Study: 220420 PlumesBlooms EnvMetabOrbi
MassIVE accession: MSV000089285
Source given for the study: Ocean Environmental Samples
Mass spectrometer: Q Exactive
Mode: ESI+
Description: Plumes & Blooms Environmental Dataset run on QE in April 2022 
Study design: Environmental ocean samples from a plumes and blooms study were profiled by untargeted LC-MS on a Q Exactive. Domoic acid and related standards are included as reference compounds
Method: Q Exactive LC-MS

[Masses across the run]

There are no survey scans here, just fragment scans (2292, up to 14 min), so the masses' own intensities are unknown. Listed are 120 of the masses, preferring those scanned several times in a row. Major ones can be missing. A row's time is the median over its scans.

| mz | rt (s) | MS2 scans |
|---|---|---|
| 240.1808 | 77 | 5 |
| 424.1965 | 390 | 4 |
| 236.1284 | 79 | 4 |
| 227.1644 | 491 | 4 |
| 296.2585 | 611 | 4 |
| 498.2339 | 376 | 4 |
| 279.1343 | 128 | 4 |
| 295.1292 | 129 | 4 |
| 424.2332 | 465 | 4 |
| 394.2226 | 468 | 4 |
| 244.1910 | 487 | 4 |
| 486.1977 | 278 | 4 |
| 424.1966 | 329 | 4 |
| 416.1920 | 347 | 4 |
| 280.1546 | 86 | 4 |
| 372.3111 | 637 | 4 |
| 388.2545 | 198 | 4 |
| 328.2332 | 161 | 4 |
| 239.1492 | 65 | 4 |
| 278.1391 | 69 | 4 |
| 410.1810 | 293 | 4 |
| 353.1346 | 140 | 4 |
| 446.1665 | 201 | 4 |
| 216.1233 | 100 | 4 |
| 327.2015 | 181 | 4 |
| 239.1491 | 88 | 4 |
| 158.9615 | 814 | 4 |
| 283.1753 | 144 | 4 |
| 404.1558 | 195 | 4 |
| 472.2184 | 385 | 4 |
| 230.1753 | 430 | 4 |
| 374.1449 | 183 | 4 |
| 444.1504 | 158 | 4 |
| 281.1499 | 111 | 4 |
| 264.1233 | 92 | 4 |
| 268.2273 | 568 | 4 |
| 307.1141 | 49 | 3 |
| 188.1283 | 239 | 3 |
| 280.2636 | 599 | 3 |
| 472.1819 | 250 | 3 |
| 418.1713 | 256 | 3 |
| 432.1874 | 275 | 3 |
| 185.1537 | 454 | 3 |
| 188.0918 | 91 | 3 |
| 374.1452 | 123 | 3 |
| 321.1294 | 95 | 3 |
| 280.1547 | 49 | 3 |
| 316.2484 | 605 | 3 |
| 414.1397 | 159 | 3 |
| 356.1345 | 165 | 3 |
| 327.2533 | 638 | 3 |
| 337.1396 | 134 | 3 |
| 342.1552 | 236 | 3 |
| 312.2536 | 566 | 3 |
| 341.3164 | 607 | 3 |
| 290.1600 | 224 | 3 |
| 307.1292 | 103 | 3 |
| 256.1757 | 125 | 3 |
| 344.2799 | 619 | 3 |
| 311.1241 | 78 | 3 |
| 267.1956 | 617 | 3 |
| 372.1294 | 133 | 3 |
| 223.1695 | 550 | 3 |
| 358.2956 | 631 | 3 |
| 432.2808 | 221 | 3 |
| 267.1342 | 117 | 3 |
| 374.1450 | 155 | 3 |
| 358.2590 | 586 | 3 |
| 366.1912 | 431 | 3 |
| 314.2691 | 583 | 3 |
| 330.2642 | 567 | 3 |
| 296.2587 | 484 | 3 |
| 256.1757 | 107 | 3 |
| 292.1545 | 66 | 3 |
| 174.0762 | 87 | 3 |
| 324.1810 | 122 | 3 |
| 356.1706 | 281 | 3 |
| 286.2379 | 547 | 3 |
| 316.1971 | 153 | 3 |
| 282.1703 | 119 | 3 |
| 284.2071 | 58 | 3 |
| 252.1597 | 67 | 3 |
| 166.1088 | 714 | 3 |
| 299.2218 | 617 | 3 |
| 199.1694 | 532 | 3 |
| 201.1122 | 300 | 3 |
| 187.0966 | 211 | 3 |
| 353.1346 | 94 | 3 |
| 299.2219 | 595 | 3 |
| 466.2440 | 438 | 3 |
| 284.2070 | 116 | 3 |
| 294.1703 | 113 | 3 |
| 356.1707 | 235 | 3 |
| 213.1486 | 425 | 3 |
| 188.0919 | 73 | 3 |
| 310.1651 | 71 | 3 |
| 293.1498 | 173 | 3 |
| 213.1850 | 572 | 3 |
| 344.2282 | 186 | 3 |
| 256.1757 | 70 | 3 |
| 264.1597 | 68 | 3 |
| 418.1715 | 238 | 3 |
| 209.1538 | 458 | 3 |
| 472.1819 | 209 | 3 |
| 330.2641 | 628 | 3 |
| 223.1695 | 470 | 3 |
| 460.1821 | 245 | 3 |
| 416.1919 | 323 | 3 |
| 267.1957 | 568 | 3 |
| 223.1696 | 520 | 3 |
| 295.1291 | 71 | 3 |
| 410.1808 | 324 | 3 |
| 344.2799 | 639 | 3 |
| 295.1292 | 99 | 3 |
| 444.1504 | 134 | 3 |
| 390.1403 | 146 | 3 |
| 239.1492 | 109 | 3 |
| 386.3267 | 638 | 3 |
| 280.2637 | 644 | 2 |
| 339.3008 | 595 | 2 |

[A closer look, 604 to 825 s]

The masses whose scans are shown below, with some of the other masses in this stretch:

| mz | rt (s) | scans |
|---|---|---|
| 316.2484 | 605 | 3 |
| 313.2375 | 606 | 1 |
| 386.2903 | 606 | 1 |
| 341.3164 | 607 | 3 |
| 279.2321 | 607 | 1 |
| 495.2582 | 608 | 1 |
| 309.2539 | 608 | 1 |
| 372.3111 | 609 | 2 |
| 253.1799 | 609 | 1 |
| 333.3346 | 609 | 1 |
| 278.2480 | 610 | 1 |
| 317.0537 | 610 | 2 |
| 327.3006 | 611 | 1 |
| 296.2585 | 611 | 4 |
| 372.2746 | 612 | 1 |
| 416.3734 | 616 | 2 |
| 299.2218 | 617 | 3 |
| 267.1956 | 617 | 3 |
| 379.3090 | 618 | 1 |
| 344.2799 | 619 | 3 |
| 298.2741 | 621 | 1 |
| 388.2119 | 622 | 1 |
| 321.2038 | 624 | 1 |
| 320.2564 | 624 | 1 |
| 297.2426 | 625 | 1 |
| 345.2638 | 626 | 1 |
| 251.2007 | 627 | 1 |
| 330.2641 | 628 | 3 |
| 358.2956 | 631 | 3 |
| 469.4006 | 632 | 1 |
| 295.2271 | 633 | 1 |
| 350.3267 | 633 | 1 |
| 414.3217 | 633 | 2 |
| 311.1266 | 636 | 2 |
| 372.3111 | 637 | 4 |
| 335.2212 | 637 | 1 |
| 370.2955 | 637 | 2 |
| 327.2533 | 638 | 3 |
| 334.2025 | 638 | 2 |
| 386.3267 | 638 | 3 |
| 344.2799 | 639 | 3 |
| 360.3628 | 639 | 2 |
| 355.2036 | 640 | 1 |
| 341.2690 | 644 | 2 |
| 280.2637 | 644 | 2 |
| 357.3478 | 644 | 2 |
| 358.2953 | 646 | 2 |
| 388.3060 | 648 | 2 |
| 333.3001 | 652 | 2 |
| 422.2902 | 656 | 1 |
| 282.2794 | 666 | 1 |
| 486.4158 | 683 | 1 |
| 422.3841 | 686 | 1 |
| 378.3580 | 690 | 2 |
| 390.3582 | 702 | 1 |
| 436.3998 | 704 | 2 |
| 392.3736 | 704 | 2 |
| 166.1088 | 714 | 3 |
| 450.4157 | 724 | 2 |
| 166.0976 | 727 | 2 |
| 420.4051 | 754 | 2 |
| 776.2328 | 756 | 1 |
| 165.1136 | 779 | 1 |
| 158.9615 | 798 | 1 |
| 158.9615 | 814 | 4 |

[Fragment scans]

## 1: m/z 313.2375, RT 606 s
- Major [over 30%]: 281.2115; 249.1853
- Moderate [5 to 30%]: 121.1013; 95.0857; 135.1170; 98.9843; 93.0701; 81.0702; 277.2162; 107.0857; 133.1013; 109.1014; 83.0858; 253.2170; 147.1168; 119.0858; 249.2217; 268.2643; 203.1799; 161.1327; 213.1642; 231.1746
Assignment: Ion formula C18H33O4+; adduct and structure open.
Annotated peaks:
  81.0702 C6H9+
  83.0858 C6H11+
  93.0701 C7H9+
  95.0857 C7H11+
  107.0857 C8H11+
  109.1014 C8H13+
  119.0858 C9H11+
  121.1013 C9H13+
  133.1013 C10H13+
  135.1170 C10H15+
  147.1168 C11H15+
  161.1327 C12H17+
  203.1799 C15H23+
  213.1642 C16H21+
  231.1746 C16H23O+
  249.1853 C16H25O2+
  249.2217 C17H29O+
  253.2170 C16H29O2+
  277.2162 C18H29O2+
  281.2115 C17H29O3+

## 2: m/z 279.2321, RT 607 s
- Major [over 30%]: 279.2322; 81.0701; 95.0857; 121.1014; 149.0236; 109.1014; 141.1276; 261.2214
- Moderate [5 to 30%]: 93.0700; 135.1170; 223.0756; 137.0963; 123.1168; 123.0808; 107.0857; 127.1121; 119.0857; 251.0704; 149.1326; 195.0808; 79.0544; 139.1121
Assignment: Ion formula C18H31O2+; adduct and structure open. Likely class: Fatty Acyls.
Annotated peaks:
  79.0544 C6H7+
  81.0701 C6H9+
  93.0700 C7H9+
  95.0857 C7H11+
  107.0857 C8H11+
  109.1014 C8H13+
  119.0857 C9H11+
  121.1014 C9H13+
  123.0808 C8H11O+
  123.1168 C9H15+
  127.1121 C8H15O+
  135.1170 C10H15+
  137.0963 C9H13O+
  139.1121 C9H15O+
  141.1276 C9H17O+
  149.1326 C11H17+
  261.2214 C18H29O+
  279.2322 C18H31O2+ precursor

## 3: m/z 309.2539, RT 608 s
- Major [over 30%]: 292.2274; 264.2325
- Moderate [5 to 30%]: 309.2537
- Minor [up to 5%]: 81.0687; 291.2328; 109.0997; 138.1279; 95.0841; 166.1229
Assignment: Ion formula C18H33N2O2+; adduct and structure open.
Annotated peaks:
  264.2325 C17H30NO+
  292.2274 C18H30NO2+
  309.2537 C18H33N2O2+ precursor

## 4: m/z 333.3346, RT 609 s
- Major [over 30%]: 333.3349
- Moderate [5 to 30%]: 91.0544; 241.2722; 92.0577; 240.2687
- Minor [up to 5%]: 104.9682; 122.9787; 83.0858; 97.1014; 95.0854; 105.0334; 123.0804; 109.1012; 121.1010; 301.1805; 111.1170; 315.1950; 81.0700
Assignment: [M]+ of C23H42N; a weak lead is dodecyl-[(4-ethylphenyl)methyl]-dimethylazanium, CCCCCCCCCCCC[N+](C)(C)Cc1ccc(CC)cc1 or something close to it. What was isolated is the M+1 isotope of that ion.

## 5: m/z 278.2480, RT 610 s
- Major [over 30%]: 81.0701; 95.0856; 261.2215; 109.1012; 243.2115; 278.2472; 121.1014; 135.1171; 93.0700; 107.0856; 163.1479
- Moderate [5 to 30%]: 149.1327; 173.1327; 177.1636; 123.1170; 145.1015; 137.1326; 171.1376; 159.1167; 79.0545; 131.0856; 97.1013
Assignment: Ion formula C18H32NO+; adduct and structure open.
Annotated peaks:
  79.0545 C6H7+
  81.0701 C6H9+
  93.0700 C7H9+
  95.0856 C7H11+
  97.1013 C7H13+
  107.0856 C8H11+
  109.1012 C8H13+
  121.1014 C9H13+
  123.1170 C9H15+
  131.0856 C10H11+
  135.1171 C10H15+
  137.1326 C10H17+
  145.1015 C11H13+
  149.1327 C11H17+
  163.1479 C12H19+
  177.1636 C13H21+
  243.2115 C18H27+
  261.2215 C18H29O+
  278.2472 C18H32NO+ precursor

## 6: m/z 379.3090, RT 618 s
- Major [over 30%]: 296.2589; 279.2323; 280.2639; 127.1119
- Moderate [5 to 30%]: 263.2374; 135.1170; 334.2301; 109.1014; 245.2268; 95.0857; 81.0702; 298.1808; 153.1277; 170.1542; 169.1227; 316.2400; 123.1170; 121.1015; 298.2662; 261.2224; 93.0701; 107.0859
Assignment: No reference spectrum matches. No formula scored well. Fragments with one fitting formula: 170.1542 C10H20NO+, 169.1227 C10H17O2+, 153.1277 C10H17O+, 135.1170 C10H15+, 127.1119 C8H15O+, 123.1170 C9H15+, 121.1015 C9H13+, 109.1014 C8H13+, 107.0859 C8H11+, 95.0857 C7H11+, 93.0701 C7H9+, 81.0702 C6H9+.

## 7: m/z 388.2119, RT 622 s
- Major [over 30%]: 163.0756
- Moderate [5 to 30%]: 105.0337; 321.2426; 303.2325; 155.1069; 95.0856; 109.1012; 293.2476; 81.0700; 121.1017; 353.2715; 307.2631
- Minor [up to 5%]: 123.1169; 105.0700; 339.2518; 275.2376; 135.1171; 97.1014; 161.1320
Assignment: Ion formula C22H30NO5+; adduct and structure open.
Annotated peaks:
  81.0700 C6H9+
  95.0856 C7H11+
  105.0337 C7H5O+
  105.0700 C8H9+
  109.1012 C8H13+
  121.1017 C9H13+
  123.1169 C9H15+
  155.1069 C9H15O2+
  163.0756 C10H11O2+

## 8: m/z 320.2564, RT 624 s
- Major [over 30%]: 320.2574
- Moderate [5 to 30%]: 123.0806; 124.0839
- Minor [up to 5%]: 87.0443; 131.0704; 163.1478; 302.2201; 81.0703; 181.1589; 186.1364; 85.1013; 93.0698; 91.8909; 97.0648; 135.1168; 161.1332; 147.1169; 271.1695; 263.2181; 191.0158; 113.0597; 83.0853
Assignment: Ion formula C18H35NNaO2+; adduct and structure open. This ion alone may not settle the call.
Annotated peaks:
  81.0703 C6H9+
  83.0853 C6H11+
  85.1013 C6H13+
  87.0443 C4H7O2+
  93.0698 C7H9+
  97.0648 C6H9O+
  113.0597 C6H9O2+
  123.0806 C8H11O+
  135.1168 C10H15+
  147.1169 C11H15+
  161.1332 C12H17+
  163.1478 C12H19+
  181.1589 C12H21O+
  320.2574 C18H35NNaO2+ precursor

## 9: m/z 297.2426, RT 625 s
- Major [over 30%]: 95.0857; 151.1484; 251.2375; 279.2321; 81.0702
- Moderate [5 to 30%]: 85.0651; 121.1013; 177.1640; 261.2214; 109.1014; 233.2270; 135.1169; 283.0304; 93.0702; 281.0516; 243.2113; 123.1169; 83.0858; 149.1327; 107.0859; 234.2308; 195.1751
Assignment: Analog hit: 8-hydroxy-8-(3-octyloxiran-2-yl)octanoic acid | CCCCCCCCC1OC1C(O)CCCCCCC(=O)O | [M+H]+ | delta -18.0106 | -H2O. Ion formula C18H33O3+. The formula is firmer than the structure.
Annotated peaks:
  81.0702 C6H9+
  83.0858 C6H11+
  93.0702 C7H9+
  95.0857 C7H11+
  107.0859 C8H11+
  109.1014 C8H13+
  121.1013 C9H13+
  123.1169 C9H15+
  135.1169 C10H15+
  149.1327 C11H17+
  151.1484 C11H19+
  177.1640 C13H21+
  233.2270 C17H29+
  243.2113 C18H27+
  251.2375 C17H31O+
  261.2214 C18H29O+
  279.2321 C18H31O2+

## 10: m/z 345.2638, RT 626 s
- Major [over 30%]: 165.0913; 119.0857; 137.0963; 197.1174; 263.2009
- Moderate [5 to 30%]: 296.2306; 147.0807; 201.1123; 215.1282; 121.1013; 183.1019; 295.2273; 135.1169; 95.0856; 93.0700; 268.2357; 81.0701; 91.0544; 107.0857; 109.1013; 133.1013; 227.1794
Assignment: C19H37O5+; most likely C19H36O5 as [M+H]+. No structure assigned.
Annotated peaks:
  81.0701 C6H9+
  91.0544 C7H7+
  93.0700 C7H9+
  95.0856 C7H11+
  107.0857 C8H11+
  109.1013 C8H13+
  119.0857 C9H11+
  121.1013 C9H13+
  133.1013 C10H13+
  135.1169 C10H15+
  137.0963 C9H13O+
  147.0807 C10H11O+
  165.0913 C10H13O2+
  183.1019 C10H15O3+
  201.1123 C10H17O4+
  215.1282 C11H19O4+
  227.1794 C17H23+
  263.2009 C17H27O2+
  295.2273 C18H31O3+

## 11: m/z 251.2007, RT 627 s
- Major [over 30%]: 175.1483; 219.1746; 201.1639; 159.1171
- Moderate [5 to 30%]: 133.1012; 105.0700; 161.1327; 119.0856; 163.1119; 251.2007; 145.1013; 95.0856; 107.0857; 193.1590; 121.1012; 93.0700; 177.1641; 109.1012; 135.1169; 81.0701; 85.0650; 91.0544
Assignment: Ion formula C16H27O2+; adduct and structure open.
Annotated peaks:
  81.0701 C6H9+
  85.0650 C5H9O+
  91.0544 C7H7+
  93.0700 C7H9+
  95.0856 C7H11+
  105.0700 C8H9+
  107.0857 C8H11+
  109.1012 C8H13+
  119.0856 C9H11+
  121.1012 C9H13+
  133.1012 C10H13+
  135.1169 C10H15+
  161.1327 C12H17+
  163.1119 C11H15O+
  175.1483 C13H19+
  177.1641 C13H21+
  193.1590 C13H21O+
  201.1639 C15H21+
  219.1746 C15H23O+
  251.2007 C16H27O2+ precursor

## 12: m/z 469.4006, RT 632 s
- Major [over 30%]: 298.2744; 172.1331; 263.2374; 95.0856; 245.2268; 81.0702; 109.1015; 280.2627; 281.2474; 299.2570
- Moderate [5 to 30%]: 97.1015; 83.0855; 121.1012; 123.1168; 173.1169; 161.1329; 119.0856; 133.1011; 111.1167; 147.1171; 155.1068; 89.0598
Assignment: Best ion formula, uncertain: C27H53N2O4+. This ion alone may not settle the call.
Annotated peaks:
  81.0702 C6H9+
  83.0855 C6H11+
  95.0856 C7H11+
  97.1015 C7H13+
  109.1015 C8H13+
  111.1167 C8H15+
  119.0856 C9H11+
  121.1012 C9H13+
  123.1168 C9H15+
  133.1011 C10H13+
  147.1171 C11H15+
  155.1068 C9H15O2+
  161.1329 C12H17+
  172.1331 C9H18NO2+
  173.1169 C9H17O3+
  245.2268 C18H29+
  263.2374 C18H31O+
  281.2474 C18H33O2+
  298.2744 C18H36NO2+

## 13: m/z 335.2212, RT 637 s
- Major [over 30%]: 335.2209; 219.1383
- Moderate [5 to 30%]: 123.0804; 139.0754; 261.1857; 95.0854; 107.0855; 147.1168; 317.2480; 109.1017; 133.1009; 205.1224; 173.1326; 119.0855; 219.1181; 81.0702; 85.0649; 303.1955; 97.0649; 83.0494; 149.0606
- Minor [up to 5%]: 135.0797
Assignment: Best ion formula, uncertain: C20H31O4+.
Annotated peaks:
  81.0702 C6H9+
  83.0494 C5H7O+
  85.0649 C5H9O+
  95.0854 C7H11+
  97.0649 C6H9O+
  107.0855 C8H11+
  109.1017 C8H13+
  119.0855 C9H11+
  123.0804 C8H11O+
  133.1009 C10H13+
  135.0797 C9H11O+
  139.0754 C8H11O2+
  147.1168 C11H15+
  149.0606 C9H9O2+
  173.1326 C13H17+
  205.1224 C13H17O2+
  219.1181 C17H15+
  219.1383 C14H19O2+
  261.1857 C17H25O2+
  303.1955 C19H27O3+
  335.2209 C20H31O4+ precursor

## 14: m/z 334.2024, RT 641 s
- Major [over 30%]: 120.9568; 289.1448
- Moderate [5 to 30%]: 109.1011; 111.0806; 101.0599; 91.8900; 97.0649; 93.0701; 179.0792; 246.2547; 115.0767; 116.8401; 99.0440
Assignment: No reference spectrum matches. No formula scored well. Mass differences fit C2H7N to 289.1448. Fragments with one fitting formula: 111.0806 C7H11O+, 109.1011 C8H13+, 101.0599 C5H9O2+, 99.0440 C5H7O2+, 97.0649 C6H9O+, 93.0701 C7H9+.

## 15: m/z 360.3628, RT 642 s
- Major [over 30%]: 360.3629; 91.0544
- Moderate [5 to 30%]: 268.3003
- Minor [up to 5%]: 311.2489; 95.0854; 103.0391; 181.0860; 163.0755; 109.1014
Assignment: [M]+ of C25H46N; probably Cetalkonium, CCCCCCCCCCCCCCCC[N+](C)(C)Cc1ccccc1 or a near isomer.
Annotated peaks:
  91.0544 C7H7+
  95.0854 C7H11+
  268.3003 C18H38N+
  360.3629 C25H46N+ precursor

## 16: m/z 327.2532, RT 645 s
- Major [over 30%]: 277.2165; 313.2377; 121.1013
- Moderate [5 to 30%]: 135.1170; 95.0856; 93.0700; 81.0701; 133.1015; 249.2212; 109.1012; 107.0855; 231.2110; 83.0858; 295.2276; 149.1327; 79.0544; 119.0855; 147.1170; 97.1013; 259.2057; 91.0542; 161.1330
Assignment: C19H35O4+; most likely C19H34O4 as [M+H]+. No structure assigned.
Annotated peaks:
  79.0544 C6H7+
  81.0701 C6H9+
  83.0858 C6H11+
  91.0542 C7H7+
  93.0700 C7H9+
  95.0856 C7H11+
  97.1013 C7H13+
  107.0855 C8H11+
  109.1012 C8H13+
  119.0855 C9H11+
  121.1013 C9H13+
  133.1015 C10H13+
  135.1170 C10H15+
  147.1170 C11H15+
  149.1327 C11H17+
  161.1330 C12H17+
  231.2110 C17H27+
  249.2212 C17H29O+
  259.2057 C18H27O+
  277.2165 C18H29O2+
  295.2276 C18H31O3+
  313.2377 C18H33O4+

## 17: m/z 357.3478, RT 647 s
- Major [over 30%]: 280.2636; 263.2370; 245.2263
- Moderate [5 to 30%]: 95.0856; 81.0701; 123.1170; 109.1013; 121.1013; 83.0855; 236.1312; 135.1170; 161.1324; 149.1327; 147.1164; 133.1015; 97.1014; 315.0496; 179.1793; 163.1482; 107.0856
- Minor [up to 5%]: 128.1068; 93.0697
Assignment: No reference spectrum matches. Formula candidates: C21H45N2O2+ 0.26. Fragments with one fitting formula: 149.1327 C11H17+, 135.1170 C10H15+, 133.1015 C10H13+, 123.1170 C9H15+, 121.1013 C9H13+, 109.1013 C8H13+, 107.0856 C8H11+, 97.1014 C7H13+, 95.0856 C7H11+, 83.0855 C6H11+, 81.0701 C6H9+.

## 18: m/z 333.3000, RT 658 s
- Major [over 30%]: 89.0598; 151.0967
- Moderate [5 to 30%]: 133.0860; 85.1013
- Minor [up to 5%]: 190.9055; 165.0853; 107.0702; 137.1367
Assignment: [M+H]+ of C19H40O4; a weak lead is 2-[2-(2-tridecoxyethoxy)ethoxy]ethanol, CCCCCCCCCCCCCOCCOCCOCCO or something close to it.
Annotated peaks:
  85.1013 C6H13+
  151.0967 C6H15O4+

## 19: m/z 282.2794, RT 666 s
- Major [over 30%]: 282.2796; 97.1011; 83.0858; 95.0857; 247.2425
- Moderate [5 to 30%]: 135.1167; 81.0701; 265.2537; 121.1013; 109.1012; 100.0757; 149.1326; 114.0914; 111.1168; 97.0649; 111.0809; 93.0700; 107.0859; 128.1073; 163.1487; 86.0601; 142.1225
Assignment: A weak lead: FA 18:1 amide, C18H35NO, [M+H]+.
Annotated peaks:
  81.0701 C6H9+
  83.0858 C6H11+
  86.0601 C4H8NO+
  93.0700 C7H9+
  95.0857 C7H11+
  97.0649 C6H9O+
  97.1011 C7H13+
  100.0757 C5H10NO+
  107.0859 C8H11+
  109.1012 C8H13+
  111.0809 C7H11O+
  111.1168 C8H15+
  114.0914 C6H12NO+
  121.1013 C9H13+
  128.1073 C7H14NO+
  135.1167 C10H15+
  142.1225 C8H16NO+
  149.1326 C11H17+
  247.2425 C18H31+
  265.2537 C18H33O+
  282.2796 C18H36NO+ precursor

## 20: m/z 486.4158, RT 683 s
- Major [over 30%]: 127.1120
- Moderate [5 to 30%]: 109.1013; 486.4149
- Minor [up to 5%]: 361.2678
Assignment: Best ion formula, uncertain: C28H56NO5+.
Annotated peaks:
  109.1013 C8H13+
  127.1120 C8H15O+
  486.4149 C28H56NO5+ precursor

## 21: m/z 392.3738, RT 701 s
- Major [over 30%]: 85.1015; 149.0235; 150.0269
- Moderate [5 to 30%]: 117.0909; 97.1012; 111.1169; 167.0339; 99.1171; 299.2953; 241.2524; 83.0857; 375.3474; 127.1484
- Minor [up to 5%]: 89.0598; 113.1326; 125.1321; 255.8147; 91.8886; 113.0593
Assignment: C22H50NO4+; most likely C22H46O4 as [M+NH4]+. No structure assigned.

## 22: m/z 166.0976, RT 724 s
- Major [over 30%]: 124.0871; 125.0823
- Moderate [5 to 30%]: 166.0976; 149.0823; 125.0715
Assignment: C8H12N3O+; most likely C8H11N3O as [M+H]+. No structure assigned.
Annotated peaks:
  124.0871 C6H10N3+
  125.0715 C6H9N2O+
  166.0976 C8H12N3O+ precursor
Ranked candidates for C8H11N3O [M+H]+:
  0.09 N-(2,5-dimethylpyrimidin-4-yl)acetamide, CC(=O)Nc1nc(C)ncc1C (in silico)
  0.04 CC(=O)Nc1cnc(C)nc1C (in silico)
  0.04 CC(=O)Nc1nc(C)cnc1C (in silico)
  0.83 something else

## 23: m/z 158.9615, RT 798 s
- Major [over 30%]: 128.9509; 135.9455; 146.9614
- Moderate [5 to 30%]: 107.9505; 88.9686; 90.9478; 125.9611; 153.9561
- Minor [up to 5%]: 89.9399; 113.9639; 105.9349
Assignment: Likely salt cluster ion.

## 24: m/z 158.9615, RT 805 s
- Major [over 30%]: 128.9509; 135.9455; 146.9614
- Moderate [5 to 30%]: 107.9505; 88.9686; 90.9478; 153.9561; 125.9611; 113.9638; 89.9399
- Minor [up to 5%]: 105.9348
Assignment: Likely salt cluster ion.

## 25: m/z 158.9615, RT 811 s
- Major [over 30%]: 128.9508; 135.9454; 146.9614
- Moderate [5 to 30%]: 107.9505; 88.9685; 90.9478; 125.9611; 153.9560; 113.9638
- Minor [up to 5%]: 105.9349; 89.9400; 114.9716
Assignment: Likely salt cluster ion.

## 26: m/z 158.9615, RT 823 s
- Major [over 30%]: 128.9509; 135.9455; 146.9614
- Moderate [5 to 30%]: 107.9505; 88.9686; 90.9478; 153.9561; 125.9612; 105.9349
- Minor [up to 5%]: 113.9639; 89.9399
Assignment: Likely salt cluster ion.

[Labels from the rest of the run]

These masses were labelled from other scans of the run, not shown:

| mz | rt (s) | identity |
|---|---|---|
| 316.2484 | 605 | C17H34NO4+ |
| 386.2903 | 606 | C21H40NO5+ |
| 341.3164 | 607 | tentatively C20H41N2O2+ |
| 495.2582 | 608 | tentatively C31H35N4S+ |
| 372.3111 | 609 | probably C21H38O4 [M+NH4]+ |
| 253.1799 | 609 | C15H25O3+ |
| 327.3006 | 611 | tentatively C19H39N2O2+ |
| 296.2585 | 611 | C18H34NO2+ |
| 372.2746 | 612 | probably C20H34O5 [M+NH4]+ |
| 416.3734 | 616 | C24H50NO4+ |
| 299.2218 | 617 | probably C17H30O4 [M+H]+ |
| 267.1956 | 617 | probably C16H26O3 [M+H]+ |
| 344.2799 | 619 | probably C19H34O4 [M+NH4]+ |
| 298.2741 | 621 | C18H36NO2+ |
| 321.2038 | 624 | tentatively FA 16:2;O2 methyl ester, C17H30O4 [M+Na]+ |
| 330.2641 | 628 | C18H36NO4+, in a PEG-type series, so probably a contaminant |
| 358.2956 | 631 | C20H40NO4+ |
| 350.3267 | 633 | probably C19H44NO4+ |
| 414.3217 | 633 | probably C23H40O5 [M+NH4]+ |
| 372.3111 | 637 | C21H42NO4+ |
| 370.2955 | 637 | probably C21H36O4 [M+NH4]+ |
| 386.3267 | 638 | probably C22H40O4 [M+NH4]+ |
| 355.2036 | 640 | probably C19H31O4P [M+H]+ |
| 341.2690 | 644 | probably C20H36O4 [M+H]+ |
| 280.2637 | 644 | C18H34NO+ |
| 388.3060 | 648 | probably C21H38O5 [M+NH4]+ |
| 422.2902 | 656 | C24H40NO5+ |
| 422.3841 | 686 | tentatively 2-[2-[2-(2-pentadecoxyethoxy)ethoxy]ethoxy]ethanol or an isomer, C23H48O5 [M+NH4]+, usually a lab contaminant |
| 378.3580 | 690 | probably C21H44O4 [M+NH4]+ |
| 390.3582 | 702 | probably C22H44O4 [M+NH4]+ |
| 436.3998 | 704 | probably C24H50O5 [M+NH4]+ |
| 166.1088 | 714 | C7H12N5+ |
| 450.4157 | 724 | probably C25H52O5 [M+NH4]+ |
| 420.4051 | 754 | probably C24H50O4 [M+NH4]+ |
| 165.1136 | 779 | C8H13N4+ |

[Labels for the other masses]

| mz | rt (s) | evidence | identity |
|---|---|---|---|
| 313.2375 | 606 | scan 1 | C18H33O4+ |
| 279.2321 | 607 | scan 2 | C18H31O2+ |
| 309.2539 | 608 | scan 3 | C18H33N2O2+ |
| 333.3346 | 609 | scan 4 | perhaps an isotope peak of C23H42N+ |
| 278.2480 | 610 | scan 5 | C18H32NO+ |
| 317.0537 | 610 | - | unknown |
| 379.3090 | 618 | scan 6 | unknown |
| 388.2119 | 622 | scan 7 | C22H30NO5+ |
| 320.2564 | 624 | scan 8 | probably C18H35NNaO2+ |
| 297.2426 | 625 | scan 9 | C18H33O3+ |
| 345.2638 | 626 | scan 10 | probably C19H36O5 [M+H]+ |
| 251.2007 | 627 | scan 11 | C16H27O2+ |
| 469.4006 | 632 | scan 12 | tentatively C27H53N2O4+ |
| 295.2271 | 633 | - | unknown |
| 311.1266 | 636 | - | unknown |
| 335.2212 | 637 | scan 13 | tentatively C20H31O4+ |
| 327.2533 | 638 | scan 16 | probably C19H34O4 [M+H]+ |
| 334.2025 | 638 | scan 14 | unknown |
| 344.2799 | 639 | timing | probably [M+NH4]+ of the molecule that gives 327.2533 (C19H34O4) |
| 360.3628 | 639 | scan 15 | likely Cetalkonium or an isomer, C25H46N [M]+, usually a lab contaminant |
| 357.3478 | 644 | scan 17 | unknown |
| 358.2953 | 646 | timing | probably [M+NH4]+ of the molecule that gives 341.2690 (C20H36O4) |
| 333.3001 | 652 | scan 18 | tentatively 2-[2-(2-tridecoxyethoxy)ethoxy]ethanol or an isomer, C19H40O4 [M+H]+, usually a lab contaminant |
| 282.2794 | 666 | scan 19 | tentatively FA 18:1 amide, C18H35NO [M+H]+, usually a lab contaminant |
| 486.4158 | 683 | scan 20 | tentatively C28H56NO5+ |
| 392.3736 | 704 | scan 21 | probably C22H46O4 [M+NH4]+ |
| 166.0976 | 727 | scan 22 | probably C8H11N3O [M+H]+ |
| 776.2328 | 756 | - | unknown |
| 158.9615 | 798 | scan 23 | probably a salt cluster ion |
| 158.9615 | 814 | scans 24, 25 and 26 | probably a salt cluster ion |

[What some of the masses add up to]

- At 638 s, 2 masses probably come from one molecule, C19H34O4: 327.2533 [M+H]+ and 344.2799 [M+NH4]+.
- At 644 s, 2 masses probably come from one molecule, C20H36O4: 341.2690 [M+H]+ and 358.2953 [M+NH4]+.